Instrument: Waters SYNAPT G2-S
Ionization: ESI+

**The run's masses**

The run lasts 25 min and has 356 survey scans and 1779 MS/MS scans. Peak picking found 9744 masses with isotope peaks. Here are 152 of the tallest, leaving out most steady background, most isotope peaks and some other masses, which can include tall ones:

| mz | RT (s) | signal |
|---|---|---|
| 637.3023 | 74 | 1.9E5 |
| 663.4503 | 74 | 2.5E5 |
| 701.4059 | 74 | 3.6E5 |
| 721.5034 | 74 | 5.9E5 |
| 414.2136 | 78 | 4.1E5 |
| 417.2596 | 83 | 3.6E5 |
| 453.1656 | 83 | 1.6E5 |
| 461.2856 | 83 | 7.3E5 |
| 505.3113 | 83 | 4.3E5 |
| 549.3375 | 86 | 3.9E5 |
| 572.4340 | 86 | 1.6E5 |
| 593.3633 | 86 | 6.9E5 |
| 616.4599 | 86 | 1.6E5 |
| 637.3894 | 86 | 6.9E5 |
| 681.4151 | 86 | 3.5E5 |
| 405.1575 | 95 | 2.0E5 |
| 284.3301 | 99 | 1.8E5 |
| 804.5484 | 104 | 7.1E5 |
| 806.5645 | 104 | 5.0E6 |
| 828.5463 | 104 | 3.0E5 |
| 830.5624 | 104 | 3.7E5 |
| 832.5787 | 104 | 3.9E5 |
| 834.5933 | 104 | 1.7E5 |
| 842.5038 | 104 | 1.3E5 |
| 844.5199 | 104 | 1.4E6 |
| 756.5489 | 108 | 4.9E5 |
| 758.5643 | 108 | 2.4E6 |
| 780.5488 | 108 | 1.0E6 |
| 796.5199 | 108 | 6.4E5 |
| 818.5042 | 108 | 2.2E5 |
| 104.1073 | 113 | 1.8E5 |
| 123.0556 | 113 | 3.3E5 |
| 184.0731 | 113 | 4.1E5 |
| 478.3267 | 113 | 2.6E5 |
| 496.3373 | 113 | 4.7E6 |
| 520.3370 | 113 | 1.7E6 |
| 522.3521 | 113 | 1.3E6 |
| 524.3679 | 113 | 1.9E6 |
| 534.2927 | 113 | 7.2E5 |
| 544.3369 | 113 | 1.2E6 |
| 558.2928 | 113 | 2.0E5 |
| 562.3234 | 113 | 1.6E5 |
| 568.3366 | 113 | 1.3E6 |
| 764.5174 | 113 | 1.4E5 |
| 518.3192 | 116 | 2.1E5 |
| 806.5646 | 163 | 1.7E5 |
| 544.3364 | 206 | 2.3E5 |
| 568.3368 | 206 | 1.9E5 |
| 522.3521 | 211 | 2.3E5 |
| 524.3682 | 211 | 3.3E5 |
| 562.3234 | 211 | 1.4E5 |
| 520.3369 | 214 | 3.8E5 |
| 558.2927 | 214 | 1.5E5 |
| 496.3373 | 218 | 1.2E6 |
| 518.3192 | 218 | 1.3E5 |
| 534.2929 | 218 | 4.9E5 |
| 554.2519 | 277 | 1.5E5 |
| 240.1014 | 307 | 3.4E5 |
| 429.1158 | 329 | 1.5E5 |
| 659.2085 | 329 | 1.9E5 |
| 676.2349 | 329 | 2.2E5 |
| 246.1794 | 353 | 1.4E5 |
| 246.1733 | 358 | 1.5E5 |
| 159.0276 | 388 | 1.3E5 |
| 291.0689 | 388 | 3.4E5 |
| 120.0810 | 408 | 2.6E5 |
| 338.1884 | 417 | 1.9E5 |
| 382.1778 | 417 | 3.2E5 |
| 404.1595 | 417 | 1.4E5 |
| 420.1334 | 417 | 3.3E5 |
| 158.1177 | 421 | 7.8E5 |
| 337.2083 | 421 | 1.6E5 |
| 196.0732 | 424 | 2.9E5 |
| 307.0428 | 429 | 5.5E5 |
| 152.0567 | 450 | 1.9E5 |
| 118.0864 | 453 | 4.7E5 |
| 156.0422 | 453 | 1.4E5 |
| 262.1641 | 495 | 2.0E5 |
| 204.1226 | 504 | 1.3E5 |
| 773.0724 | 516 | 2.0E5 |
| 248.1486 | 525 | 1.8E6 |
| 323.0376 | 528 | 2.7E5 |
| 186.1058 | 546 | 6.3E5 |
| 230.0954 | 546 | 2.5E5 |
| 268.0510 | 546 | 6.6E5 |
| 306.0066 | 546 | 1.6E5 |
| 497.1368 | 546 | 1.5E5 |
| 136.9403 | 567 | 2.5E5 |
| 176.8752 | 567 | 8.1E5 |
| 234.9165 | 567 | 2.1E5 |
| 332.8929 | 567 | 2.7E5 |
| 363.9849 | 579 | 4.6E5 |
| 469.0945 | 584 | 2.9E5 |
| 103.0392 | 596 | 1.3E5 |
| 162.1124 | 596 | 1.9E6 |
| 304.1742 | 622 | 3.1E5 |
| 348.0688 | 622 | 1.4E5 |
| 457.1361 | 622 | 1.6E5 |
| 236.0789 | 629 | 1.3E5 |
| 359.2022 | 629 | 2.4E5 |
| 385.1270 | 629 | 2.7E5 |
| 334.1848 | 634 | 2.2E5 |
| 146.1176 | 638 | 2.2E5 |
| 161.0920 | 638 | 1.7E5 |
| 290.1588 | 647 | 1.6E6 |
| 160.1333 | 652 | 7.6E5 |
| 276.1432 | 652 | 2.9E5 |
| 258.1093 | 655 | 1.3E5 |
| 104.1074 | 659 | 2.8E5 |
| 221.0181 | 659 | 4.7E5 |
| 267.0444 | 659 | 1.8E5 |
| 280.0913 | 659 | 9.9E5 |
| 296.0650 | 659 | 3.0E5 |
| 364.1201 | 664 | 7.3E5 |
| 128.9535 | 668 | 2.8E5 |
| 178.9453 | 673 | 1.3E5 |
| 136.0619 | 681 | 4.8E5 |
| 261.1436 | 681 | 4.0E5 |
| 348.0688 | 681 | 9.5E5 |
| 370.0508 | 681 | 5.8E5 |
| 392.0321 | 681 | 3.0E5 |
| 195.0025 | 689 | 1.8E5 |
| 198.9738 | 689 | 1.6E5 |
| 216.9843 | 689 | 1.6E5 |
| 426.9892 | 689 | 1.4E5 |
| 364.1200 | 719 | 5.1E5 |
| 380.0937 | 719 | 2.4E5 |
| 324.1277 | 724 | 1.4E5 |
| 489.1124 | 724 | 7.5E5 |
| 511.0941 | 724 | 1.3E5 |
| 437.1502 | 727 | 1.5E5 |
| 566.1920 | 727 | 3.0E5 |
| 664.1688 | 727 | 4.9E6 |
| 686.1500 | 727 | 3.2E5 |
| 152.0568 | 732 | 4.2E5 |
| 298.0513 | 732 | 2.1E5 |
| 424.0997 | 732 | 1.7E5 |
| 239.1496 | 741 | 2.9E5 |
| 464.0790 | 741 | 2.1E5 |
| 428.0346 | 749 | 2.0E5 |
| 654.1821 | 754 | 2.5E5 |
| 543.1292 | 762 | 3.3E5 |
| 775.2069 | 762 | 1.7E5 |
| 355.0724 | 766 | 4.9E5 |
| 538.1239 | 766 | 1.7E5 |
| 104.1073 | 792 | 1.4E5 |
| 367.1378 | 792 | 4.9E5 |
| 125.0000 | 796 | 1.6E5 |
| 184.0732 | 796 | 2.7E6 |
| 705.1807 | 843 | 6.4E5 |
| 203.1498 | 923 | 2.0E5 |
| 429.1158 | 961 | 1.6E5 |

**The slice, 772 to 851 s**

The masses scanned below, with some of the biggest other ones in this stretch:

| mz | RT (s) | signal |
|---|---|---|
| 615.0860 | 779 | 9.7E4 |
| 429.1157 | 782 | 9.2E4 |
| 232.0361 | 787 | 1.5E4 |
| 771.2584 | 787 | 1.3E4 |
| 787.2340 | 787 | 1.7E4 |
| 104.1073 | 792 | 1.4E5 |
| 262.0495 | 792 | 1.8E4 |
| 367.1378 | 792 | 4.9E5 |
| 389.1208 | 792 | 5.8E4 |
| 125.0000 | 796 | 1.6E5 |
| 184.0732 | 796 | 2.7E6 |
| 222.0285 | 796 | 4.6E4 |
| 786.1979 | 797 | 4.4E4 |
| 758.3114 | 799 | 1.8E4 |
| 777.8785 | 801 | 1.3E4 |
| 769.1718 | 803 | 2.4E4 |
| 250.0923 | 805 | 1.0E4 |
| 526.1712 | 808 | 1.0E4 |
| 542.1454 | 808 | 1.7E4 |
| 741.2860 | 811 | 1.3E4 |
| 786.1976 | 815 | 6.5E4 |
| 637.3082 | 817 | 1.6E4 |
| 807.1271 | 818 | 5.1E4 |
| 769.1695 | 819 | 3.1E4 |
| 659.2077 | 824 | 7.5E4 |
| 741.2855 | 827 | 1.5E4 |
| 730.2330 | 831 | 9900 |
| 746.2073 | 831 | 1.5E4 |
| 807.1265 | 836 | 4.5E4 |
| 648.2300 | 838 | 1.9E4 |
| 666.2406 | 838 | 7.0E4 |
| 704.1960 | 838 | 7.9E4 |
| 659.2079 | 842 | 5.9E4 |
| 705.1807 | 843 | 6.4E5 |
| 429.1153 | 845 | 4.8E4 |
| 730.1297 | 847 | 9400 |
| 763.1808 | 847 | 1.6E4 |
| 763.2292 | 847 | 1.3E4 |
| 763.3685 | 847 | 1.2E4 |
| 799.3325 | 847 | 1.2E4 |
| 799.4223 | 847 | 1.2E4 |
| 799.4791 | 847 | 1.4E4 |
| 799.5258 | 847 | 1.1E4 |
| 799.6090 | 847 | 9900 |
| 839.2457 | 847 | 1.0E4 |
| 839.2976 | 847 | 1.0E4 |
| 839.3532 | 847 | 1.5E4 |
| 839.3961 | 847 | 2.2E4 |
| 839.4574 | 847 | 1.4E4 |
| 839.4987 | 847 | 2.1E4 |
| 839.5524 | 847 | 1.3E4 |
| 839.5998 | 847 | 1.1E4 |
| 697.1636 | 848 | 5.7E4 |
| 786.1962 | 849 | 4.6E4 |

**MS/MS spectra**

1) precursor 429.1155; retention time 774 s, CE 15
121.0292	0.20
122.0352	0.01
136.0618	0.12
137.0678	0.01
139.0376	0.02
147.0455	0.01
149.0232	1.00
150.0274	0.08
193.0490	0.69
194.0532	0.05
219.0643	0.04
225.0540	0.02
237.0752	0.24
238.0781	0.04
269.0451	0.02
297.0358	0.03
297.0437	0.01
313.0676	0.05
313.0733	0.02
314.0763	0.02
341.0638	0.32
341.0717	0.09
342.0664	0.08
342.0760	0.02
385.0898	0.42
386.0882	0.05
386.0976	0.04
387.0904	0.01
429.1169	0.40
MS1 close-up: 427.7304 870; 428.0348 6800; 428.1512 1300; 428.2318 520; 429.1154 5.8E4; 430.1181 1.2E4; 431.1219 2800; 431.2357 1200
By mass alone: 136.0618 C5H6N5+.

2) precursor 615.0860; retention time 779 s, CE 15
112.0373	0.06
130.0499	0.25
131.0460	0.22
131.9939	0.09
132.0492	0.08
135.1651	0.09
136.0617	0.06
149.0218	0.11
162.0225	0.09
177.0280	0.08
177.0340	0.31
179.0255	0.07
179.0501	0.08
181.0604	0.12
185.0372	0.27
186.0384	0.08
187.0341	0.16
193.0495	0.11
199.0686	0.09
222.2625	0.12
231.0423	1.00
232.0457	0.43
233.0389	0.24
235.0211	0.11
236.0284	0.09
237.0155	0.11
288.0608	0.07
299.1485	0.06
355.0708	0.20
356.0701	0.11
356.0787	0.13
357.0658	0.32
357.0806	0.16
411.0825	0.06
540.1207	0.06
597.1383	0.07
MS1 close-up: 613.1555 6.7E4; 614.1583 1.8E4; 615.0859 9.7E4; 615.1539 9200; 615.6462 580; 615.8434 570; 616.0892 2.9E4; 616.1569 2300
By mass alone: 136.0617 C5H6N5+, 130.0499 C5H8NO3+.

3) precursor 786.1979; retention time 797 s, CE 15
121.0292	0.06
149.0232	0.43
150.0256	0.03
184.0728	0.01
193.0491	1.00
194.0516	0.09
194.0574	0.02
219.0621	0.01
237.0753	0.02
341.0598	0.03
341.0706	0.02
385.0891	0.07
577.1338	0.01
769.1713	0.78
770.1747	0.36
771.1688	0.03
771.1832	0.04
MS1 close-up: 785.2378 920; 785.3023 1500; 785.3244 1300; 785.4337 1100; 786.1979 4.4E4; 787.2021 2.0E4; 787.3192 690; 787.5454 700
Best ion formula, uncertain: C40H36NO16+.

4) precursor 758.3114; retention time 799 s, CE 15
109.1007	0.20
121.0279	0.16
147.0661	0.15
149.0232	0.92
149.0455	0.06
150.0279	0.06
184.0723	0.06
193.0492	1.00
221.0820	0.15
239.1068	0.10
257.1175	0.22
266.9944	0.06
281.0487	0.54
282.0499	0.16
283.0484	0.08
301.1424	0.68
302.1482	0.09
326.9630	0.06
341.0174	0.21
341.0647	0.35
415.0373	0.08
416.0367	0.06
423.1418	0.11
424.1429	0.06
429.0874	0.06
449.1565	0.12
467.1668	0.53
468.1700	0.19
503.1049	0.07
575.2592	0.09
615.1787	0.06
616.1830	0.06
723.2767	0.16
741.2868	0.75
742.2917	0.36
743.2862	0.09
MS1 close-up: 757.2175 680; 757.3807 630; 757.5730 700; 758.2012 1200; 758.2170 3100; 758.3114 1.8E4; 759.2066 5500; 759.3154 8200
By mass alone: 149.0455 C6H5N4O+.

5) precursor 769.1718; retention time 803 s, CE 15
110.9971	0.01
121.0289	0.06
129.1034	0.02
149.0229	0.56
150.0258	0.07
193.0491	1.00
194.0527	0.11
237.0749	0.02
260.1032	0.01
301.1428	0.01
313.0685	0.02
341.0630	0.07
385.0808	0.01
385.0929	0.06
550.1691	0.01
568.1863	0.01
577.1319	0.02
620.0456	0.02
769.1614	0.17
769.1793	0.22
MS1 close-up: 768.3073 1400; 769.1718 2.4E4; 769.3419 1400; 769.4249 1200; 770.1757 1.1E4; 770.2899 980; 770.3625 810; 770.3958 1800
Assigned product ions: 385.0929 C20H17O8+, 121.0289 C7H5O2+. [M+H]+ of C40H32O16; best candidate, uncertain: O=C1OCCOC(=O)c2ccc(cc2)C(=O)OCCOC(=O)c2ccc(cc2)C(=O)OCCOC(=O)c2ccc(cc2)C(=O)OCCOC(=O)c2ccc1cc2.
Possible structures for C40H32O16 [M+H]+ (probability): O=C1OCCOC(=O)c2ccc(cc2)C(=O)OCCOC(=O)c2ccc(cc2)C(=O)OCCOC(=O)c2ccc(cc2)C(=O)OCCOC(=O)c2ccc1cc2 (0.54); other (0.46)

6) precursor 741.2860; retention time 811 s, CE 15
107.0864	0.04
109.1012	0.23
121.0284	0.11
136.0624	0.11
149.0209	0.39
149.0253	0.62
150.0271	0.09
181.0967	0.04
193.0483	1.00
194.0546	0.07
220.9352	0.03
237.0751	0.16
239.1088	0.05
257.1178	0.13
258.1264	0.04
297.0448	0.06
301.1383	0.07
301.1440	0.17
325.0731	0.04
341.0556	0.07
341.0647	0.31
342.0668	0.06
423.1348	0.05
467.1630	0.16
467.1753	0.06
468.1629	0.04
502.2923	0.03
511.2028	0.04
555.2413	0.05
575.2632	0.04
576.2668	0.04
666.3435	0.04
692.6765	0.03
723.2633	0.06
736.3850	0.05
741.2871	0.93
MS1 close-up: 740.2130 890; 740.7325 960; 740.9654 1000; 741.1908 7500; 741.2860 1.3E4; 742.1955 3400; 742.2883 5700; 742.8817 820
By mass alone: 136.0624 C5H6N5+, 109.1012 C8H13+. The spectrum may be mixed.

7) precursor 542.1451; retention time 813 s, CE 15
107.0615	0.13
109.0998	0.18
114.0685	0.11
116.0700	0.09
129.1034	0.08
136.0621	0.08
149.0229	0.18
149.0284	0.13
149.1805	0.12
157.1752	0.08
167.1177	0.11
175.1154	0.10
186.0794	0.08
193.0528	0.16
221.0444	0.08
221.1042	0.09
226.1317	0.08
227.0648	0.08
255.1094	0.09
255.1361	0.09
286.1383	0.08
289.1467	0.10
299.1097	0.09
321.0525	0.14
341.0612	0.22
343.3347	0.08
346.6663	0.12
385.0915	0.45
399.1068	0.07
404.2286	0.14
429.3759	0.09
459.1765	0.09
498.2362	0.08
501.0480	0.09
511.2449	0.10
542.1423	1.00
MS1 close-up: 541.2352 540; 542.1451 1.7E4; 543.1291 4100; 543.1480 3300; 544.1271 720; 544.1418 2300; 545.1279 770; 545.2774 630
By mass alone: 167.1177 C9H15N2O+, 136.0621 C5H6N5+. Often a marker: 136.0621 (protonated adenine); isomers are possible.

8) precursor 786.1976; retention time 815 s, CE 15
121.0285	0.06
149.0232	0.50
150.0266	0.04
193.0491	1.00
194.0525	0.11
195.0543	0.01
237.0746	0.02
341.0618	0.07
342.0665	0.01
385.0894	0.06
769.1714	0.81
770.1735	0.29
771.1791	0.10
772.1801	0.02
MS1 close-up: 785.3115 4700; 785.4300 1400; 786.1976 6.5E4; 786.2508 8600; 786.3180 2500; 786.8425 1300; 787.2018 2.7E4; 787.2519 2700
Best ion formula, uncertain: C40H36NO16+.

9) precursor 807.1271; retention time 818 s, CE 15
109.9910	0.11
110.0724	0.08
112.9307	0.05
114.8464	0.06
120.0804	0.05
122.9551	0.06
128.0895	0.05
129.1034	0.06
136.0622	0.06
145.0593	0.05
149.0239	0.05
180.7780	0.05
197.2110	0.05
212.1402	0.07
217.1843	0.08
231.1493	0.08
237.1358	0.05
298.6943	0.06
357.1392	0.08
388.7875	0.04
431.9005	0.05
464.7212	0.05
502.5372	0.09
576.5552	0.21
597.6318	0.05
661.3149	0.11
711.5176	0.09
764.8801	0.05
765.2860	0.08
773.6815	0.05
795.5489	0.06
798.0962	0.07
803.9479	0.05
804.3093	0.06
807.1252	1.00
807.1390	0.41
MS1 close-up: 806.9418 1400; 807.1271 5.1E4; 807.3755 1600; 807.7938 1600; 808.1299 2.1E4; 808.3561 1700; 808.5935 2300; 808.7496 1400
By mass alone: 136.0622 C5H6N5+. Often a marker: 136.0622 (protonated adenine); isomers are possible.

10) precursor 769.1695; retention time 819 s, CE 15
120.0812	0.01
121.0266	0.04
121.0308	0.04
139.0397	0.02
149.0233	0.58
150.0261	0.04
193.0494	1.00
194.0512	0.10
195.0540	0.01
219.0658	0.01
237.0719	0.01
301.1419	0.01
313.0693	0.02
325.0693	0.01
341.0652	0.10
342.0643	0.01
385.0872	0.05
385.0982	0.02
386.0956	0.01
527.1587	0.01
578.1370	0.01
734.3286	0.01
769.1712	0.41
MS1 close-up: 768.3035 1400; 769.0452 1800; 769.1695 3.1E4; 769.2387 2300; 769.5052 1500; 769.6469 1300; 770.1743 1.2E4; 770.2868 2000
[M+H]+ of C40H32O16; best candidate, uncertain: O=C1OCCOC(=O)c2ccc(cc2)C(=O)OCCOC(=O)c2ccc(cc2)C(=O)OCCOC(=O)c2ccc(cc2)C(=O)OCCOC(=O)c2ccc1cc2. The spectrum may be mixed.
Possible structures for C40H32O16 [M+H]+ (probability): O=C1OCCOC(=O)c2ccc(cc2)C(=O)OCCOC(=O)c2ccc(cc2)C(=O)OCCOC(=O)c2ccc(cc2)C(=O)OCCOC(=O)c2ccc1cc2 (0.54); other (0.46)

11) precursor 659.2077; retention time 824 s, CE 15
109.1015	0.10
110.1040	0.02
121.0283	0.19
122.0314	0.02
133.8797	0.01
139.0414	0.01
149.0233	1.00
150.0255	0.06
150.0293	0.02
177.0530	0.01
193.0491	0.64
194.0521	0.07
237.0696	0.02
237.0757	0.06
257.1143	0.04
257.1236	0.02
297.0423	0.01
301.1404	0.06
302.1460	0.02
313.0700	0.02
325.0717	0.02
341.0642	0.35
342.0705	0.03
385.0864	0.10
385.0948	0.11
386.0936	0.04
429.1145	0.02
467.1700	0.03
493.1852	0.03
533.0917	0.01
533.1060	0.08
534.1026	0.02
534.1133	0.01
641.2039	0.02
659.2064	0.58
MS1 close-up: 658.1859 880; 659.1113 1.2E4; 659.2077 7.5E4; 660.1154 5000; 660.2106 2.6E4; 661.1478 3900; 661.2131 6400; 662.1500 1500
By mass alone: 121.0283 C7H5O2+, 109.1015 C8H13+.

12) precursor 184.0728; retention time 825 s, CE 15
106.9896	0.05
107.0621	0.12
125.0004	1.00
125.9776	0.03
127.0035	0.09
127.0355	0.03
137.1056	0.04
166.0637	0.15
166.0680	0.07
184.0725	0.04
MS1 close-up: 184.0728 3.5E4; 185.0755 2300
Precursor loses H2O to 166.0637, C3H9N to 125.0004. The ion is C5H15NO4P+. This scan alone may not settle the call.

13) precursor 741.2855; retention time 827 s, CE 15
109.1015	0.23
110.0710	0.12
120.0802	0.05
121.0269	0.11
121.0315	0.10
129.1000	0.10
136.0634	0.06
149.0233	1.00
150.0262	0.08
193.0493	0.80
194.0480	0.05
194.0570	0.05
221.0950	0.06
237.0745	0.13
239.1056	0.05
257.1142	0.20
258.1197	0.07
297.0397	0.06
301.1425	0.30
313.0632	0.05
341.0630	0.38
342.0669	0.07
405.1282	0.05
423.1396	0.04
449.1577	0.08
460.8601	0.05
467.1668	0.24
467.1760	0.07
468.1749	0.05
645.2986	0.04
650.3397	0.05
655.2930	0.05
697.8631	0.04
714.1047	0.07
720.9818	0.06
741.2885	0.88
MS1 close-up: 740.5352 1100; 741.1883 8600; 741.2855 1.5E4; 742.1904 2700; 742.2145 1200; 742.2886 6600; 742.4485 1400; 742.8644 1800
By mass alone: 110.0710 C5H8N3+, 109.1015 C8H13+. The spectrum may be mixed.

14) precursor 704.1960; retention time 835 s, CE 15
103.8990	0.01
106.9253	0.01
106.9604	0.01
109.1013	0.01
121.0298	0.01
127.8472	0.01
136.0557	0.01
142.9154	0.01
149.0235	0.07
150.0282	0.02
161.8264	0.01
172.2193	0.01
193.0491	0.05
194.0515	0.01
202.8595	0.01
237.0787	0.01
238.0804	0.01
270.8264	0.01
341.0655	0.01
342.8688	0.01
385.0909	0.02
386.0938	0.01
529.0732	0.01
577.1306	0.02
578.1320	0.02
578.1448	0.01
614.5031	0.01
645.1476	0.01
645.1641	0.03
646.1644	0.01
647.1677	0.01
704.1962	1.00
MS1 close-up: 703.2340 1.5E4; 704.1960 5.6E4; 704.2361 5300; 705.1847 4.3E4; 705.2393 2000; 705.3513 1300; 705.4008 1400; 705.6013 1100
Fragment formulas: 341.0655 C17H8F3N4O+, 136.0557 C8H7FN+, 121.0298 C4H6FO3+, 109.1013 C8H13+. C36H25F3N9O4+ fits the precursor's mass; [M+H]+ of C36H24F3N9O4. Structure not assigned.

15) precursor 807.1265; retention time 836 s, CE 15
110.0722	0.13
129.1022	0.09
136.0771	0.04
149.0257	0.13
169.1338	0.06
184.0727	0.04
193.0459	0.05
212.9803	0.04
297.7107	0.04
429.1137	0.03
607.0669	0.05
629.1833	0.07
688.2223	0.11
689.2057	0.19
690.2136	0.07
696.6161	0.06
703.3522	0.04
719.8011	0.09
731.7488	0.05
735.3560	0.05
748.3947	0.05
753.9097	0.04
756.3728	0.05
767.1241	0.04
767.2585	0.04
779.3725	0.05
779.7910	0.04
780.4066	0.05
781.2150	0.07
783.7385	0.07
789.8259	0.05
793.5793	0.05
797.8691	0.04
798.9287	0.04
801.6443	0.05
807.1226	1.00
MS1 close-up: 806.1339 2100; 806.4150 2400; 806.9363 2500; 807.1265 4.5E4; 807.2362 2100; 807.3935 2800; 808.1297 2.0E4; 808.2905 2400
By mass alone: 169.1338 C9H17N2O+, 129.1022 C6H13N2O+. The spectrum may be mixed.

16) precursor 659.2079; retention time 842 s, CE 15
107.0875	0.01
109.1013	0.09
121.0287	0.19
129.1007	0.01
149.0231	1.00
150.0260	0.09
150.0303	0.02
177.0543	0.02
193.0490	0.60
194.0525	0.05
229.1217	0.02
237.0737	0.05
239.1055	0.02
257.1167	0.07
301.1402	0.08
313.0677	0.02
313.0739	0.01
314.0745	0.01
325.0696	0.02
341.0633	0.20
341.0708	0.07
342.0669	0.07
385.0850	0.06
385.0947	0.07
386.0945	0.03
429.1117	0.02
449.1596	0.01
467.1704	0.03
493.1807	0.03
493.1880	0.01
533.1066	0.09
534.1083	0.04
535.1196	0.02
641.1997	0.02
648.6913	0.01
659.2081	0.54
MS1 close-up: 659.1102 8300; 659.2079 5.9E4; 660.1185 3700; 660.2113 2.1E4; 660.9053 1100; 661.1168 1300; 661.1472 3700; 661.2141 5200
By mass alone: 109.1013 C8H13+.

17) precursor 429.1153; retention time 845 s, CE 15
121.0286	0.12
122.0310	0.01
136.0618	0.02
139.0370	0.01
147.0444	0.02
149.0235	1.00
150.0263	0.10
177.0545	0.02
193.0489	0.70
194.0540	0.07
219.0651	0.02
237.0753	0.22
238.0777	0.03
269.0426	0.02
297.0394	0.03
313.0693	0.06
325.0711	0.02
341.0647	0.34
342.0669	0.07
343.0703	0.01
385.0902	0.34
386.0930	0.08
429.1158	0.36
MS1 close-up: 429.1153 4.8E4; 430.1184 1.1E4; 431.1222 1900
Assigned ions: 237.0753 C12H13O5+, 121.0286 C7H5O2+. Likely formula C22H20O9 ([M+H]+, ion C22H21O9+). Class: Carboxylic acids and derivatives.

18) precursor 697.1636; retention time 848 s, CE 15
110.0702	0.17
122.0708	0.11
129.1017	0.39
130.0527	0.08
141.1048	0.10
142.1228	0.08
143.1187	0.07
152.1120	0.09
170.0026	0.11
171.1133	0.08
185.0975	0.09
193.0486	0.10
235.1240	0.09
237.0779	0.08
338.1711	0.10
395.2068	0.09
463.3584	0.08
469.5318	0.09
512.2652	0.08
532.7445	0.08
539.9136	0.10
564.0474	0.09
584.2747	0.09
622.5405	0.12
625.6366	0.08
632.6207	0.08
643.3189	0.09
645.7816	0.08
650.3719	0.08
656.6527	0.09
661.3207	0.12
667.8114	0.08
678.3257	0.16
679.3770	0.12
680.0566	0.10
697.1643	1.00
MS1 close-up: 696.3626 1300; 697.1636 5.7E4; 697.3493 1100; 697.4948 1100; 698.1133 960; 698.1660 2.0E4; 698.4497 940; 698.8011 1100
By mass alone: 171.1133 C8H15N2O2+, 142.1228 C8H16NO+.

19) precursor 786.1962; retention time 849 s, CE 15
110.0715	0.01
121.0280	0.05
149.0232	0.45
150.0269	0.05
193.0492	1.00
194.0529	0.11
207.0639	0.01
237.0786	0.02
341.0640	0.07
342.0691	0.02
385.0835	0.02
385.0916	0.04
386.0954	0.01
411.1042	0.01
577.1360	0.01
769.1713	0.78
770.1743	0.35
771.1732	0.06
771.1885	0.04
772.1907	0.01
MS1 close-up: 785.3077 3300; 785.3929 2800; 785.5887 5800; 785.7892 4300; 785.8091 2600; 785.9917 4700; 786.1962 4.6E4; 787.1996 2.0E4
Fragment formulas: 385.0916 C20H17O8+, 121.0280 C7H5O2+. Best ion formula, uncertain: C40H36NO16+. The spectrum may be mixed.

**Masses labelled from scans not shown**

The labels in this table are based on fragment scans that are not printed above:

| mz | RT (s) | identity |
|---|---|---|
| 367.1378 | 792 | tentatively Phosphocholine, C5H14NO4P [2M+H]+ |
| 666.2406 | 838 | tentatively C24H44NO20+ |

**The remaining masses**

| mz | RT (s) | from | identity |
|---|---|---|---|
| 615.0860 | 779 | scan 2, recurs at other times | unassigned (perhaps background, or a peak's tail) |
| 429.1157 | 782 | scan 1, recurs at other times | unassigned (perhaps background, or a peak's tail) |
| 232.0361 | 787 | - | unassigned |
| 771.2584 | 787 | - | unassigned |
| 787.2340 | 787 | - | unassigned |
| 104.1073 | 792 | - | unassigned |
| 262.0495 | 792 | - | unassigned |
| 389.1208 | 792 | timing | probably [2M+Na]+ of the molecule that gives 367.1378 (tentatively Phosphocholine) |
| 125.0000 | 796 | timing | probably an in-source fragment of the molecule that gives 184.0732 (C5H14NO4P) |
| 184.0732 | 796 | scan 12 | probably C5H15NO4P+, which with 222.0285 and 125.0000 fits [M+H]+ of C5H14NO4P |
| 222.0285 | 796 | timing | probably [M+K]+ of the molecule that gives 184.0732 (C5H14NO4P) |
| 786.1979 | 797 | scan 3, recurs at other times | tentatively C40H36NO16+ (perhaps background, or a peak's tail) |
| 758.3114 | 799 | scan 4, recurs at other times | unassigned (perhaps background, or a peak's tail) |
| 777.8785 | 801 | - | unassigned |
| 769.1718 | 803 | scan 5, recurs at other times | tentatively O=C1OCCOC(=O)c2ccc(cc2)C(=O)OCCOC(=O)c2ccc(cc2)C(=O)OCCOC(=O)c2ccc(cc2)C(=O)OCCOC(=O)c2ccc1cc2, C40H32O16 [M+H]+, usually a lab contaminant (perhaps background, or a peak's tail) |
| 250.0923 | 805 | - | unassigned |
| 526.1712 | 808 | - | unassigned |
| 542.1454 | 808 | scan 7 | unassigned |
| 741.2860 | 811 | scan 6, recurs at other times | unassigned (perhaps background, or a peak's tail) |
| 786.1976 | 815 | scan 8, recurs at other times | tentatively C40H36NO16+ (perhaps background, or a peak's tail) |
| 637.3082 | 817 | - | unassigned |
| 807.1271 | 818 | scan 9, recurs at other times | unassigned (perhaps background, or a peak's tail) |
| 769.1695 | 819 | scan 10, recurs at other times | tentatively O=C1OCCOC(=O)c2ccc(cc2)C(=O)OCCOC(=O)c2ccc(cc2)C(=O)OCCOC(=O)c2ccc(cc2)C(=O)OCCOC(=O)c2ccc1cc2, C40H32O16 [M+H]+ (the spectrum may be mixed), usually a lab contaminant (perhaps background, or a peak's tail) |
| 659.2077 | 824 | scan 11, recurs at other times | unassigned (perhaps background, or a peak's tail) |
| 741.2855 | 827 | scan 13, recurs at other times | unassigned (perhaps background, or a peak's tail) |
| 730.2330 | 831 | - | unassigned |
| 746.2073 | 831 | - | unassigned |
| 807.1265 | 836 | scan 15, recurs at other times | unassigned (perhaps background, or a peak's tail) |
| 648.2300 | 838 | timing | probably [M+H-H2O]+ of the molecule that gives 666.2406 (tentatively C24H43NO20) |
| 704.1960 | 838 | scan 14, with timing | probably C36H24F3N9O4 [M+H]+, though it may just be [M+K]+ of the molecule that gives 666.2406 (tentatively C24H43NO20) |
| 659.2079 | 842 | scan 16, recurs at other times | unassigned (perhaps background, or a peak's tail) |
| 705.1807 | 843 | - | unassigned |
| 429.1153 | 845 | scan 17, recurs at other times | probably C22H20O9 [M+H]+ (perhaps background, or a peak's tail) |
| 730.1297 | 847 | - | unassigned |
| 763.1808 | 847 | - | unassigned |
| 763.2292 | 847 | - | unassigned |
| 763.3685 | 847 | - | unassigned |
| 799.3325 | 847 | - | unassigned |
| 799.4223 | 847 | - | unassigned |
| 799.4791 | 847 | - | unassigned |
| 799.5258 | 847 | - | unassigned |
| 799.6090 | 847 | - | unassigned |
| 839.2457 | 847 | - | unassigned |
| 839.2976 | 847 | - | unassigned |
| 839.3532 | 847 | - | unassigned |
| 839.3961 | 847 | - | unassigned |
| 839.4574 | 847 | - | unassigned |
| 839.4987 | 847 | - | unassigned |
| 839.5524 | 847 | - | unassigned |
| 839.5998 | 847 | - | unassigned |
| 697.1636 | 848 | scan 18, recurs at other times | unassigned (perhaps background, or a peak's tail) |
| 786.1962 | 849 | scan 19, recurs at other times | tentatively C40H36NO16+ (the spectrum may be mixed) (perhaps background, or a peak's tail) |

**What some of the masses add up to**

- At 792 s, 2 masses probably come from one molecule, tentatively Phosphocholine (C5H14NO4P): 367.1378 [2M+H]+ and 389.1208 [2M+Na]+.
- At 796 s, 3 masses probably come from one molecule, C5H14NO4P: 184.0732 [M+H]+, 222.0285 [M+K]+ and 125.0000 fragment.
- At 838 s, 2 masses probably come from one molecule, C24H43NO20: 666.2406 [M+H]+ and 648.2300 [M+H-H2O]+.